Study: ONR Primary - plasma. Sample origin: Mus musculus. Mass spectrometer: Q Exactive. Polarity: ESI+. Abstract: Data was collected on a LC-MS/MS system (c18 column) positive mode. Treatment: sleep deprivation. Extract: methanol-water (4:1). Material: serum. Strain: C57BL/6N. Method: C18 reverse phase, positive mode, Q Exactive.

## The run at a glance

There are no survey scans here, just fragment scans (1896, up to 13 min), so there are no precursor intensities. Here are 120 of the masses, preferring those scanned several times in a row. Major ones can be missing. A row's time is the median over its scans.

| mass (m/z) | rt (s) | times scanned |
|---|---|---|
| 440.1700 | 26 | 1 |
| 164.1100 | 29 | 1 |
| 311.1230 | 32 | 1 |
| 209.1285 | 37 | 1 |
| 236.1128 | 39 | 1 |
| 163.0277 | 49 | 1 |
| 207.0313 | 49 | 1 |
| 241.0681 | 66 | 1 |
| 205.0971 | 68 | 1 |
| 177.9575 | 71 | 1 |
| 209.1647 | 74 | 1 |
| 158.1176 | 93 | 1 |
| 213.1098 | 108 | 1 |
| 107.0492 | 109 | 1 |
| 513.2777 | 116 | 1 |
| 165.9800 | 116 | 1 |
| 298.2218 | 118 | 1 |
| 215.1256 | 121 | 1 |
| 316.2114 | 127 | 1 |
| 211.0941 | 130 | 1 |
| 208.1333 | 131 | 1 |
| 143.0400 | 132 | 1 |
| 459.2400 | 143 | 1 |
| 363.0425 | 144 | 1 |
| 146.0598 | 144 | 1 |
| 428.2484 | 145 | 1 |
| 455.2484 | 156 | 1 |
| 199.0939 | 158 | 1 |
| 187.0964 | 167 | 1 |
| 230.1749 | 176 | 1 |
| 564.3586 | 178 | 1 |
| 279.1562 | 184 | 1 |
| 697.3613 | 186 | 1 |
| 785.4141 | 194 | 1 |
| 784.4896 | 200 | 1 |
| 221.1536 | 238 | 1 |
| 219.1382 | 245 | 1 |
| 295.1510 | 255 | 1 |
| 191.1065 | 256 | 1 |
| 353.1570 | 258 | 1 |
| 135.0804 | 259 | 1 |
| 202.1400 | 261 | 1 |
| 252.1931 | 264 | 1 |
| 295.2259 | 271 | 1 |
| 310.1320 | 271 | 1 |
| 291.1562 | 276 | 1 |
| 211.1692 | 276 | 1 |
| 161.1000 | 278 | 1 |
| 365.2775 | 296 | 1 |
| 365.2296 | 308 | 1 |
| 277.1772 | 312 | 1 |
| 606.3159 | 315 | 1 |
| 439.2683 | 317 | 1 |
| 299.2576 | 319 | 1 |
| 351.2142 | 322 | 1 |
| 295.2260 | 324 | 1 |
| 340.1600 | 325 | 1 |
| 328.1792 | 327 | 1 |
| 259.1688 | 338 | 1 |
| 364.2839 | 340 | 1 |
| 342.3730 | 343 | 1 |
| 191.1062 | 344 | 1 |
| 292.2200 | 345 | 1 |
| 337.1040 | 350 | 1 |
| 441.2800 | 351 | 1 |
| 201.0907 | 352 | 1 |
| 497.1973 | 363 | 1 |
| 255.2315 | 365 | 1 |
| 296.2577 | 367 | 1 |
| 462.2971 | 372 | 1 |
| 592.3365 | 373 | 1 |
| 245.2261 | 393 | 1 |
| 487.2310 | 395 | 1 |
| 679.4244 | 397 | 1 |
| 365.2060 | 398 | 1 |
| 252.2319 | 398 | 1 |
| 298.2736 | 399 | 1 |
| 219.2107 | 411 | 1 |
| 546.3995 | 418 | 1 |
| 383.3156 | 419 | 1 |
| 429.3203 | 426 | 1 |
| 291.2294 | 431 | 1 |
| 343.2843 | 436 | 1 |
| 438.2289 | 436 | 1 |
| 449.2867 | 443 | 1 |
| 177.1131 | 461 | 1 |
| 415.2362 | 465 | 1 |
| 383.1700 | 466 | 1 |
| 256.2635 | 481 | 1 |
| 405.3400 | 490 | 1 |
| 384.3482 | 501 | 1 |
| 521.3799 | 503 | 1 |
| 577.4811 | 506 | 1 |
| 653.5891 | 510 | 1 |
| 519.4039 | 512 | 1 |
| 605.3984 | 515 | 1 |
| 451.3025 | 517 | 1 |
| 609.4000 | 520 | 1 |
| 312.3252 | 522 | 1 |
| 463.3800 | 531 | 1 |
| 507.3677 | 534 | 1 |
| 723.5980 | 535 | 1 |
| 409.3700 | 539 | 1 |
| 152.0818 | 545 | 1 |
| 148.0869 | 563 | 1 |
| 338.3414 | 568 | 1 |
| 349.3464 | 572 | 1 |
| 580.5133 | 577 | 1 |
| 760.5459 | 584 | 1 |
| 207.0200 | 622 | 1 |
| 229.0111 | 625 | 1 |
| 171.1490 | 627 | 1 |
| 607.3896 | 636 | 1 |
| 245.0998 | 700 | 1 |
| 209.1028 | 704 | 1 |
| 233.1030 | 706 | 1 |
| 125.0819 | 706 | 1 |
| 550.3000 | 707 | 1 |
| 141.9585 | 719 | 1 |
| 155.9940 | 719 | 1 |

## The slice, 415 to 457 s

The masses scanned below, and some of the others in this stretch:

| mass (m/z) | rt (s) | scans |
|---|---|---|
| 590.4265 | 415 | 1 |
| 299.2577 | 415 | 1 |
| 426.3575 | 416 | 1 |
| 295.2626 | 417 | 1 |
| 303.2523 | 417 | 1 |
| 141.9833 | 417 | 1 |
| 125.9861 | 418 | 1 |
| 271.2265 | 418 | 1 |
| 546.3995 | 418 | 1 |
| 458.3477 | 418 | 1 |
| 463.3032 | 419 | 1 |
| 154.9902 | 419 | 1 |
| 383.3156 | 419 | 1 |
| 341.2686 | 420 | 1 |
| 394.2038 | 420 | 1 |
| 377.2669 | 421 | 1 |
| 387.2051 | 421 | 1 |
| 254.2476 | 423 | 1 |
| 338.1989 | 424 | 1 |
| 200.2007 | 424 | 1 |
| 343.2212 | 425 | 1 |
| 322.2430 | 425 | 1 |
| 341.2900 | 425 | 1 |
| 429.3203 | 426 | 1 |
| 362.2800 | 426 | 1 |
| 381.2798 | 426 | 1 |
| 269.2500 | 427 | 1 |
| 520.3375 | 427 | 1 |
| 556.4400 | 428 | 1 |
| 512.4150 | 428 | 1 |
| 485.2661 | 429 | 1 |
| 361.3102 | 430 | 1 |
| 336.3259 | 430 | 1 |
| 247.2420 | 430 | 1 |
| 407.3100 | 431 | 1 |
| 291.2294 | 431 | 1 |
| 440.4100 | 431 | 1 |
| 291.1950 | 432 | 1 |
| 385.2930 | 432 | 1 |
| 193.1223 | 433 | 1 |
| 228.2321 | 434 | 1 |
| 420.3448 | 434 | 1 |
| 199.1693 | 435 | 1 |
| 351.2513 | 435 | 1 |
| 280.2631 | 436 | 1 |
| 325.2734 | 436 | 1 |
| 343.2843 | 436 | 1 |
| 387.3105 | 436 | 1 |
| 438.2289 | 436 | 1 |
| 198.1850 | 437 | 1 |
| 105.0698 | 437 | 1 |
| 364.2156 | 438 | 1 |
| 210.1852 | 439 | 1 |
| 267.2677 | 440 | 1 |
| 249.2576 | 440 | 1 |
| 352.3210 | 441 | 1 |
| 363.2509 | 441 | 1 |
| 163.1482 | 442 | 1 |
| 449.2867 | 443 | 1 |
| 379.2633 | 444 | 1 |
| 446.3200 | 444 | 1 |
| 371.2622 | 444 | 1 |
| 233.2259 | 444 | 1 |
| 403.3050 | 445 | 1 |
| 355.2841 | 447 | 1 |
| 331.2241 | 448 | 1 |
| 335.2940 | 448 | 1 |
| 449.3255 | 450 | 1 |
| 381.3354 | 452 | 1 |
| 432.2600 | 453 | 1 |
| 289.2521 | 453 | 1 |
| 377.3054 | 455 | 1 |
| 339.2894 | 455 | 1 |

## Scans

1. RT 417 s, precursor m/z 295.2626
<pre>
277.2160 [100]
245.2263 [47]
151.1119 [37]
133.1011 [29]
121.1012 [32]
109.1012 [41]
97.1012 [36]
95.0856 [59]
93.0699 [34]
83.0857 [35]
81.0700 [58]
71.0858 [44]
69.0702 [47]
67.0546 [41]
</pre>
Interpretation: Ion formula C19H35O2+; adduct and structure open. (p = 1.00). Class: Fatty Acyls.
Fragment ions:
  67.0546 C5H7+
  69.0702 C5H9+
  71.0858 C5H11+
  81.0700 C6H9+
  83.0857 C6H11+
  93.0699 C7H9+
  95.0856 C7H11+
  97.1012 C7H13+ loss of C12H22O2
  109.1012 C8H13+ loss of C11H22O2
  121.1012 C9H13+ loss of C10H22O2
  133.1011 C10H13+
  151.1119 C10H15O+ loss of C9H20O
  245.2263 C18H29+

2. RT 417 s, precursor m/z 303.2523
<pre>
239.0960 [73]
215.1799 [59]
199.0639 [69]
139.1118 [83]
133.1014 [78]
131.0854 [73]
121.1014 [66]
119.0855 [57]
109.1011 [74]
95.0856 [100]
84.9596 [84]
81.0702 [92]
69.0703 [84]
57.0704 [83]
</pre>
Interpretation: Likely formula C17H34O4 ([M+H]+, ion C17H35O4+). (p = 0.94).
Fragment ions:
  57.0704 C4H9+
  69.0703 C5H9+
  81.0702 C6H9+
  95.0856 C7H11+
  109.1011 C8H13+
  119.0855 C9H11+
  121.1014 C9H13+
  131.0854 C10H11+
  133.1014 C10H13+
  139.1118 C9H15O+
  215.1799 C16H23+

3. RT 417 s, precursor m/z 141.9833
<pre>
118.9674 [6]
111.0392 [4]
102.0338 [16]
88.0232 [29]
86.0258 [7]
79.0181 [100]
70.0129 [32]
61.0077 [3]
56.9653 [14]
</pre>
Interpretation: Low-mass fragments fit 79.0181 C5H3O+.

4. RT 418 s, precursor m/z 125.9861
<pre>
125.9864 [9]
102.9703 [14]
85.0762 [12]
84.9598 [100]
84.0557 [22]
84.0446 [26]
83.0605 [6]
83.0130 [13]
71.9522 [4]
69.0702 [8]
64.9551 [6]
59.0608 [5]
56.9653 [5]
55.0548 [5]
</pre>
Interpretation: Likely inorganic or metal-containing ion. This scan alone may not settle the call. (p = 0.78)

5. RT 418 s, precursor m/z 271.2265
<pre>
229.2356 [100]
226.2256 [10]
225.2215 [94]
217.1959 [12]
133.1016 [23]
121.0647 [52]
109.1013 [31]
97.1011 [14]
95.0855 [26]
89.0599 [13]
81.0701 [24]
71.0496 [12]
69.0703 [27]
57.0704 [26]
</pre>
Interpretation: Likely formula C16H30O3 ([M+H]+, ion C16H31O3+). (p = 0.85).
Fragment ions:
  57.0704 C4H9+
  69.0703 C5H9+
  71.0496 C4H7O+
  81.0701 C6H9+ loss of C10H22O3
  95.0855 C7H11+ loss of C9H20O3
  97.1011 C7H13+ loss of C9H18O3
  109.1013 C8H13+ loss of C8H18O3
  121.0647 C8H9O+
  133.1016 C10H13+
  217.1959 C16H25+ loss of 3 H2O
  225.2215 C15H29O+ loss of CH2O2

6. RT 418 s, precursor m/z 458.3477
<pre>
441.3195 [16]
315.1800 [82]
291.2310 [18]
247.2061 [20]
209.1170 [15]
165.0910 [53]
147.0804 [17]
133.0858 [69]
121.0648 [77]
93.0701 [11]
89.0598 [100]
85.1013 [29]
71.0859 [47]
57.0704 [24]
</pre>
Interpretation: Likely formula C25H44O6 ([M+NH4]+, ion C25H48NO6+). (p = 0.98). Class: Benzene and substituted derivatives.
Fragment ions:
  57.0704 C4H9+
  71.0859 C5H11+
  85.1013 C6H13+
  93.0701 C7H9+
  121.0648 C8H9O+
  147.0804 C10H11O+
  165.0910 C10H13O2+
  209.1170 C12H17O3+
  247.2061 C17H27O+
  315.1800 C16H27O6+ loss of C9H21N
  441.3195 C25H45O6+ loss of NH3
Structure candidates for C25H44O6 [M+NH4]+, most likely first:
  CCCCCCC(C)(C)c1ccc(OCCOCCOCCOCCOCCO)cc1, p=0.28
  CCCCCCCCCc1ccc(OCCOCCOCCOCCOCCO)cc1, p=0.14
  something else, p=0.58

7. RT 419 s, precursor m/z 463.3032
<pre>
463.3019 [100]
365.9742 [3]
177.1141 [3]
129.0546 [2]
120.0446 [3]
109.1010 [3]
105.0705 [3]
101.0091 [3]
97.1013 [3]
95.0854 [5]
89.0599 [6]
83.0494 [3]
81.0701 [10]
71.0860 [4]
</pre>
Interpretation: Appears at about the same time as scan 6, and together they fit one molecule, C25H44O6, as [M+NH4]+ there and [M+Na]+ here. So this ion is probably C25H44NaO6+.
Fragment ions:
  71.0860 C5H11+
  81.0701 C6H9+
  83.0494 C5H7O+
  95.0854 C7H11+
  97.1013 C7H13+
  105.0705 C8H9+
  109.1010 C8H13+
  129.0546 C6H9O3+
  463.3019 C25H44NaO6+ (precursor)

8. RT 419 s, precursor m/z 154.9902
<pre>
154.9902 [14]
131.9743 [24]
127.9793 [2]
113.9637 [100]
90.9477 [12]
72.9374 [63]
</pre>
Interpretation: Likely inorganic or metal-containing ion. (p = 0.80)

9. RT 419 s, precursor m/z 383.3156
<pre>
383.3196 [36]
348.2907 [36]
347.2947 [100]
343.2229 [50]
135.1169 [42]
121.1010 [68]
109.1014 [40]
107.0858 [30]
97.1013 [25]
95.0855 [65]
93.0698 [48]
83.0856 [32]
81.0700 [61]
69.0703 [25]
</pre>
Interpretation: Ion formula C23H43O4+; adduct and structure open. (p = 0.99).
Fragment ions:
  69.0703 C5H9+
  81.0700 C6H9+
  83.0856 C6H11+
  93.0698 C7H9+
  95.0855 C7H11+
  97.1013 C7H13+
  107.0858 C8H11+
  109.1014 C8H13+
  121.1010 C9H13+
  135.1169 C10H15+
  347.2947 C23H39O2+ loss of 2 H2O
  383.3196 C23H43O4+ (precursor)
Structure candidates for C23H44O5 [M+H-H2O]+, most likely first:
  12-hydroxytricosanedioic acid, O=C(O)CCCCCCCCCCC(O)CCCCCCCCCCC(=O)O, p=0.04
  something else, p=0.96

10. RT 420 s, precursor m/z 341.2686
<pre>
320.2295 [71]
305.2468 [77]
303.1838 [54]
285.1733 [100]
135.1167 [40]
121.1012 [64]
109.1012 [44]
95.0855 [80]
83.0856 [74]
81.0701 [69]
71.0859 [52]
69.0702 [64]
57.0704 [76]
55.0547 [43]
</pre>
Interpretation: Ion formula C20H37O4+; adduct and structure open. (p = 0.99).
Fragment ions:
  55.0547 C4H7+
  57.0704 C4H9+
  69.0702 C5H9+
  71.0859 C5H11+
  81.0701 C6H9+
  83.0856 C6H11+
  95.0855 C7H11+
  109.1012 C8H13+
  121.1012 C9H13+
  135.1167 C10H15+
  305.2468 C20H33O2+ loss of 2 H2O

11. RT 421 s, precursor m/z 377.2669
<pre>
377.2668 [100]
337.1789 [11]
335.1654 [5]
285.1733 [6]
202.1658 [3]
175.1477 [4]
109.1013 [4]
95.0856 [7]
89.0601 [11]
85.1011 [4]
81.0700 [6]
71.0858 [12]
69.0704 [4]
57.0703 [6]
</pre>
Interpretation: Low-mass fragments fit 109.1013 C8H13+, 95.0856 C7H11+, 89.0601 C4H9O2+, 85.1011 C6H13+, 81.0700 C6H9+, 71.0858 C5H11+, 69.0704 C5H9+, 57.0703 C4H9+.

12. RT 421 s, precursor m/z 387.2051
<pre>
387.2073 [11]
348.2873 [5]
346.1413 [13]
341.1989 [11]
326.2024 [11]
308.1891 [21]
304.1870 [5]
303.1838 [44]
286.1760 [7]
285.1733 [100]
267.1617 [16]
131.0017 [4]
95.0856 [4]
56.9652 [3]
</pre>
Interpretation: Tentative formulas, best first: C17H31N4O4S+ 0.09. Precursor loses CH2O2 to 341.1989.

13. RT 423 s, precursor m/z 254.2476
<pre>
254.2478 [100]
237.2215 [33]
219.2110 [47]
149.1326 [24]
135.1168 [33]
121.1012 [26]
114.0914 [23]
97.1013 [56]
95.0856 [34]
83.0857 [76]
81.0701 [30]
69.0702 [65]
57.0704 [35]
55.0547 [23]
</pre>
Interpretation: Likely formula C16H31NO ([M+H]+, ion C16H32NO+). (p = 0.75). Class: Fatty Acyls.
Fragment ions:
  55.0547 C4H7+ loss of C12H25NO
  57.0704 C4H9+ loss of C12H23NO
  69.0702 C5H9+ loss of C11H23NO
  81.0701 C6H9+ loss of C10H23NO
  83.0857 C6H11+ loss of C10H21NO
  95.0856 C7H11+ loss of C9H21NO
  97.1013 C7H13+ loss of C9H19NO
  114.0914 C6H12NO+ loss of C10H20
  121.1012 C9H13+
  135.1168 C10H15+
  219.2110 C16H27+ loss of H2O + NH3
  237.2215 C16H29O+ loss of NH3
  254.2478 C16H32NO+ (precursor)

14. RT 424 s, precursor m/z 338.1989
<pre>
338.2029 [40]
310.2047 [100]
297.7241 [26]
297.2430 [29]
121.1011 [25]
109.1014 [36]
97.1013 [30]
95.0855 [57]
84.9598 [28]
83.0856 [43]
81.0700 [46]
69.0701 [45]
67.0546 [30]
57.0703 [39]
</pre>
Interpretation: Tentative formulas, best first: C15H32NO5S+ 0.80. Top candidate: [M+H]+ of C15H31NO5S. Under C15H32NO5S+: fragment formulas: 310.2047 C14H32NO4S+, 121.1011 C9H13+, 109.1014 C8H13+, 97.1013 C7H13+, 95.0855 C7H11+, 83.0856 C6H11+, 81.0700 C6H9+, 69.0701 C5H9+, 67.0546 C5H7+, 57.0703 C4H9+. Precursor loses CO to 310.2047.

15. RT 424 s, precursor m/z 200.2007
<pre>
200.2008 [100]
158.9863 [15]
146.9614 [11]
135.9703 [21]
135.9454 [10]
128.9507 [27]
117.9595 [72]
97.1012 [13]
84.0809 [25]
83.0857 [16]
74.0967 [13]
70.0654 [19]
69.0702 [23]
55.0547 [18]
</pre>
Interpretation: Ion formula probably C12H26NO+.

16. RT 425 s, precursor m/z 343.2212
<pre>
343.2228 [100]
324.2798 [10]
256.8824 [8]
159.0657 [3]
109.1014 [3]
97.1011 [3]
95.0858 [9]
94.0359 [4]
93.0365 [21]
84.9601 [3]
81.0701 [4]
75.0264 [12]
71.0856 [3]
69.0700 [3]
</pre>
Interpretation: Low-mass fragments fit 109.1014 C8H13+, 97.1011 C7H13+, 95.0858 C7H11+, 81.0701 C6H9+, 71.0856 C5H11+, 69.0700 C5H9+.

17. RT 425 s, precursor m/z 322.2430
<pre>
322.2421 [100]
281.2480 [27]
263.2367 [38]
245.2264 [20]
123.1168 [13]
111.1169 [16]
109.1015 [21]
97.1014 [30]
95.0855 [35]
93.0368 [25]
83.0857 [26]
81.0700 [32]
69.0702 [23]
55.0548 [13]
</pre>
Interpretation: Low-mass fragments fit 111.1169 C8H15+, 109.1015 C8H13+, 97.1014 C7H13+, 95.0855 C7H11+, 83.0857 C6H11+, 81.0700 C6H9+, 69.0702 C5H9+, 55.0548 C4H7+.

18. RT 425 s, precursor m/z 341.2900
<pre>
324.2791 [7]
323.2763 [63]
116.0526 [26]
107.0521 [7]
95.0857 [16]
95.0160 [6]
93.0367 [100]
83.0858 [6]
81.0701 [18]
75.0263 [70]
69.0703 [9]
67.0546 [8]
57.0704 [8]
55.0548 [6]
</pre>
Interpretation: Low-mass fragments fit 95.0857 C7H11+, 83.0858 C6H11+, 81.0701 C6H9+, 69.0703 C5H9+, 67.0546 C5H7+, 57.0704 C4H9+, 55.0548 C4H7+.

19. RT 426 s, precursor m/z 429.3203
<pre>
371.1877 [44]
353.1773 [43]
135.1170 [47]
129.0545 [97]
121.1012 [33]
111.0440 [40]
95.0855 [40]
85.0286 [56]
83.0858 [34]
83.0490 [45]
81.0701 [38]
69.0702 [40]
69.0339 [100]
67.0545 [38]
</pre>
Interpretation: Tentatively Sorbitan monooleate, CCCCCCCCC=CCCCCCCCC(=O)OCC(O)C1OCC(O)C1O or a related isomer (C24H44O6, [M+H]+). (p = 0.52). Class: Fatty Acyls.
Fragment ions:
  67.0545 C5H7+
  69.0339 C4H5O+
  69.0702 C5H9+
  81.0701 C6H9+
  83.0490 C5H7O+
  83.0858 C6H11+
  85.0286 C4H5O2+
  95.0855 C7H11+
  111.0440 C6H7O2+
  121.1012 C9H13+
  129.0545 C6H9O3+
  135.1170 C10H15+
Structure candidates for C24H44O6 [M+H]+, most likely first:
  Sorbitan monooleate, CCCCCCCCC=CCCCCCCCC(=O)OCC(O)C1OCC(O)C1O, p=0.48
  CCCCCCCCC=CCCCCCCCC(=O)OC(CO)C1OCC(O)C1O, p=0.05
  something else, p=0.47

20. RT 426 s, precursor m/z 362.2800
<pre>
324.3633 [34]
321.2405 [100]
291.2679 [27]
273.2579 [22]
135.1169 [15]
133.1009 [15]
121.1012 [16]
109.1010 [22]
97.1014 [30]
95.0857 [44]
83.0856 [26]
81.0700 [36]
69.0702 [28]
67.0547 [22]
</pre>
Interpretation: Tentative formulas, best first: C21H36N3O2+ 0.46. Low-mass fragments fit 135.1169 C10H15+, 133.1009 C10H13+, 121.1012 C9H13+, 109.1010 C8H13+, 97.1014 C7H13+, 95.0857 C7H11+, 83.0856 C6H11+, 81.0700 C6H9+, 69.0702 C5H9+, 67.0547 C5H7+.

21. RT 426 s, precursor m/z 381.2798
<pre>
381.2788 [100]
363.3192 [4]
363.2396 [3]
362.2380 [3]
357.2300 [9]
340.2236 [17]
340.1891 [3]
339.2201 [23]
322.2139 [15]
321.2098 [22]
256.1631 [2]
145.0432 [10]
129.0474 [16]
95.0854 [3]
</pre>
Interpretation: Low-mass fragments fit 95.0854 C7H11+.

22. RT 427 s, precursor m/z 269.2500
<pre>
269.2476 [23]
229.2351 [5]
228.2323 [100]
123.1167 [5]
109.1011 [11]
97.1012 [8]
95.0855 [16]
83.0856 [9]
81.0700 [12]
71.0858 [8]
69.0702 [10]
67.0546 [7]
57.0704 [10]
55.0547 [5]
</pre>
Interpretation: Ion formula probably C17H33O2+. Some main peaks are unassigned, so the spectrum may be mixed.

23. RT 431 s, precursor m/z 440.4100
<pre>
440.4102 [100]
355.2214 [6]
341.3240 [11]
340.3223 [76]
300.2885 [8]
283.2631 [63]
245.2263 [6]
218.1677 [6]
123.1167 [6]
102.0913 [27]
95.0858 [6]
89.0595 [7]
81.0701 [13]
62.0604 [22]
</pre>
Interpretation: Likely formula C27H53NO3 ([M+H]+, ion C27H54NO3+). (p = 0.94).
Fragment ions:
  62.0604 C2H8NO+
  81.0701 C6H9+
  95.0858 C7H11+
  102.0913 C5H12NO+
  123.1167 C9H15+
  283.2631 C18H35O2+ loss of C9H19NO
  300.2885 C18H38NO2+ loss of C9H16O
  340.3223 C21H42NO2+ loss of C6H12O
  440.4102 C27H54NO3+ (precursor)
Structure candidates for C27H53NO3 [M+H]+, most likely first:
  CCCCCCCCCCCCCCCC(=O)OCCN1C(C)(C)CC(O)CC1(C)C (in silico), p=0.20
  something else, p=0.80

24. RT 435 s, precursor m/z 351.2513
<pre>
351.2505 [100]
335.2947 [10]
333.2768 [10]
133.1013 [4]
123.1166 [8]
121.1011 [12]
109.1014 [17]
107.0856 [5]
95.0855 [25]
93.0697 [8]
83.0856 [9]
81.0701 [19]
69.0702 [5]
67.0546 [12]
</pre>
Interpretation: C21H34O4, [M+H]+: 10-Gingerol or an isomer (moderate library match). C(CCCCCC)CCC(O)CC(=O)CCc1ccc(O)c(OC)c1 Chain, branch and double-bond positions are not determined. Belongs to Phenols.
Fragment ions:
  67.0546 C5H7+
  69.0702 C5H9+
  81.0701 C6H9+
  83.0856 C6H11+
  93.0697 C7H9+
  95.0855 C7H11+
  107.0856 C8H11+
  109.1014 C8H13+
  121.1011 C9H13+
  123.1166 C9H15+
  133.1013 C10H13+
  351.2505 C21H35O4+ (precursor)

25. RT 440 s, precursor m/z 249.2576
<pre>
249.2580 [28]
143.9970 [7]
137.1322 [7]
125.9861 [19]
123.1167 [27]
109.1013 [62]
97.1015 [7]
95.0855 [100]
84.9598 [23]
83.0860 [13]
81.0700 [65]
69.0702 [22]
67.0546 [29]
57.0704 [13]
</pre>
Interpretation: Ion formula C18H33+; adduct and structure open. (p = 1.00).
Fragment ions:
  57.0704 C4H9+ loss of C14H24
  67.0546 C5H7+ loss of C13H26
  69.0702 C5H9+ loss of C13H24
  81.0700 C6H9+ loss of C12H24
  83.0860 C6H11+ loss of C12H22
  95.0855 C7H11+ loss of C11H22
  97.1015 C7H13+ loss of C11H20
  109.1013 C8H13+ loss of C10H20
  123.1167 C9H15+ loss of C9H18
  137.1322 C10H17+ loss of C8H16
  249.2580 C18H33+ (precursor)

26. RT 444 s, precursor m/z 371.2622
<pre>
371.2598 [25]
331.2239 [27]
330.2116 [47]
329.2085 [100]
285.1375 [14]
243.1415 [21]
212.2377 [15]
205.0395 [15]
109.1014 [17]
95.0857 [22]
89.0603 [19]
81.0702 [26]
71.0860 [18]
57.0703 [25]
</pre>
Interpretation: Low-mass fragments fit 109.1014 C8H13+, 95.0857 C7H11+, 89.0603 C4H9O2+, 81.0702 C6H9+, 71.0860 C5H11+, 57.0703 C4H9+.

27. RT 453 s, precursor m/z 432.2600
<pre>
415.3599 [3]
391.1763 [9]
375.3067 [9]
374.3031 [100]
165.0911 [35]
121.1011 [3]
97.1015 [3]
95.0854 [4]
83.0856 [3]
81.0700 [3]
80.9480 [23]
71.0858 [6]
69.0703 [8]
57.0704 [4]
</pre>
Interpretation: Low-mass fragments fit 71.0858 C5H11+, 69.0703 C5H9+.

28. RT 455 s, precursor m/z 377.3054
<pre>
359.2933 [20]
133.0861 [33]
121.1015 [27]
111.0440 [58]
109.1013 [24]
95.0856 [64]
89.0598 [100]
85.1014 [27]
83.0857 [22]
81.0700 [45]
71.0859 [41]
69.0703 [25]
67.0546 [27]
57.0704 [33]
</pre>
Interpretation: Ion formula C24H41O3+; adduct and structure open. (p = 0.99).
Fragment ions:
  57.0704 C4H9+
  67.0546 C5H7+
  69.0703 C5H9+
  71.0859 C5H11+
  81.0700 C6H9+
  83.0857 C6H11+
  85.1014 C6H13+
  95.0856 C7H11+
  109.1013 C8H13+
  111.0440 C6H7O2+
  121.1015 C9H13+
  359.2933 C24H39O2+ loss of H2O

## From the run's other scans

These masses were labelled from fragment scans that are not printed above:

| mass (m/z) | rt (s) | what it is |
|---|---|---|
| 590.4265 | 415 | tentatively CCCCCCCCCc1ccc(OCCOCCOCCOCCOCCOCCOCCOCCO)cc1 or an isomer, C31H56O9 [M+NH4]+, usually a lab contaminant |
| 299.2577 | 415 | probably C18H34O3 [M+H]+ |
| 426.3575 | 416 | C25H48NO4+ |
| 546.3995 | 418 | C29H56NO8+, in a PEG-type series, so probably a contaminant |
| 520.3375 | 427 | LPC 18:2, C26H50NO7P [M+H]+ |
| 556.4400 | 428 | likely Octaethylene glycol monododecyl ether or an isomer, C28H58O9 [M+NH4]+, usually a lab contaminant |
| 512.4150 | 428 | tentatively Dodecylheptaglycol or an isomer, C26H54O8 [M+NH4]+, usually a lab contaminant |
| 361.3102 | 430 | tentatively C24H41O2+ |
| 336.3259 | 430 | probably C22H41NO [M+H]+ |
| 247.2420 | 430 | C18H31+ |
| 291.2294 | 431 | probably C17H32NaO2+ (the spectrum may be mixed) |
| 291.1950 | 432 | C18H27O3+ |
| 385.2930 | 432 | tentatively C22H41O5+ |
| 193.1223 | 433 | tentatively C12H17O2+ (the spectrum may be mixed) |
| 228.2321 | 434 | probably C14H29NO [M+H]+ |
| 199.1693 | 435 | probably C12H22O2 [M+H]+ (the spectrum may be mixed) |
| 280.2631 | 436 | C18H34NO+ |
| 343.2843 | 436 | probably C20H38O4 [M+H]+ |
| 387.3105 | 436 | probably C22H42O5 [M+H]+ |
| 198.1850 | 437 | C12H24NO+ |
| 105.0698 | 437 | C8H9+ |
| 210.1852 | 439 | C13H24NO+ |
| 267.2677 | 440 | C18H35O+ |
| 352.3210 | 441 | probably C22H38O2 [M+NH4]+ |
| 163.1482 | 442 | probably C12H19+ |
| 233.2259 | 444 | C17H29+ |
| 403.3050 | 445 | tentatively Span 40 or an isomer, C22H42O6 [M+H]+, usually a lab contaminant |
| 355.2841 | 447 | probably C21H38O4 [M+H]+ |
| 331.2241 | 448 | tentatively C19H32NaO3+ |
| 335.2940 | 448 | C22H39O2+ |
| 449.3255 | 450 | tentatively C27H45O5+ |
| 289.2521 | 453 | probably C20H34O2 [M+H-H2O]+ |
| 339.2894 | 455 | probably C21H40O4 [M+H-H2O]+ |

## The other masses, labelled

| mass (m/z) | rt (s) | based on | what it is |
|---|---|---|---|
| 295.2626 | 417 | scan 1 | C19H35O2+ |
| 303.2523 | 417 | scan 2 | probably C17H34O4 [M+H]+ |
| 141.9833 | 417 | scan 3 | unknown |
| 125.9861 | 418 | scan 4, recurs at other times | probably an inorganic or metal-containing ion (perhaps background, or a peak's tail) |
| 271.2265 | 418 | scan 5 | probably C16H30O3 [M+H]+ |
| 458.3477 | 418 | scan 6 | probably C25H44O6 [M+NH4]+, in a PEG-type series, so probably a contaminant |
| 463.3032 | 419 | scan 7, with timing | probably [M+Na]+ of the molecule that gives 458.3477 (C25H44O6), in a PEG-type series, so probably a contaminant |
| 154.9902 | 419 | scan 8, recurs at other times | probably an inorganic or metal-containing ion (perhaps background, or a peak's tail) |
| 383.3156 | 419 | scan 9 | C23H43O4+ |
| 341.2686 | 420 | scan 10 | C20H37O4+ |
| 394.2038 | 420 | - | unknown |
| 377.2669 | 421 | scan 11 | unknown |
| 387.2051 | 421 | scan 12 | unknown |
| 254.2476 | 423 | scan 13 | probably C16H31NO [M+H]+ |
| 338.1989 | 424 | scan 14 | unknown |
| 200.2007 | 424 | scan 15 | tentatively C12H26NO+ |
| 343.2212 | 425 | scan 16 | unknown |
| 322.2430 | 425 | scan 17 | unknown |
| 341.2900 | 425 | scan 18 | unknown |
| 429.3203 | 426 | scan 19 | tentatively Sorbitan monooleate or an isomer, C24H44O6 [M+H]+, usually a lab contaminant |
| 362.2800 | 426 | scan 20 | unknown |
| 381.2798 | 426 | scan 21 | unknown |
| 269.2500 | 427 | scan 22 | tentatively C17H33O2+ (the spectrum may be mixed) |
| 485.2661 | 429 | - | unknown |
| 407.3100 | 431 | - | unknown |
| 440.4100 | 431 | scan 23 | probably C27H53NO3 [M+H]+ |
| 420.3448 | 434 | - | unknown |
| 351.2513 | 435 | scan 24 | tentatively 10-Gingerol or an isomer, C21H34O4 [M+H]+ |
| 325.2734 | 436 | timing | probably [M+H-H2O]+ of the molecule that gives 343.2843 (C20H38O4) |
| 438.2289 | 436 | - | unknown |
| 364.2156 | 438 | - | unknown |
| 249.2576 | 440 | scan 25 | C18H33+ |
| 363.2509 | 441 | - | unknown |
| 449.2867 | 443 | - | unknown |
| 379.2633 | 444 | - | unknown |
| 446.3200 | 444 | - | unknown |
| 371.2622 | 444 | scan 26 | unknown |
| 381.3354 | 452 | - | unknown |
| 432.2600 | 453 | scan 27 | unknown |
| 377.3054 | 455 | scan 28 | C24H41O3+ |

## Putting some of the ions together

- At 418 s, 2 masses probably come from one molecule, C25H44O6, in a PEG-type series, so probably a contaminant: 458.3477 [M+NH4]+ and 463.3032 [M+Na]+.
- At 436 s, 2 masses probably come from one molecule, C20H38O4: 343.2843 [M+H]+ and 325.2734 [M+H-H2O]+.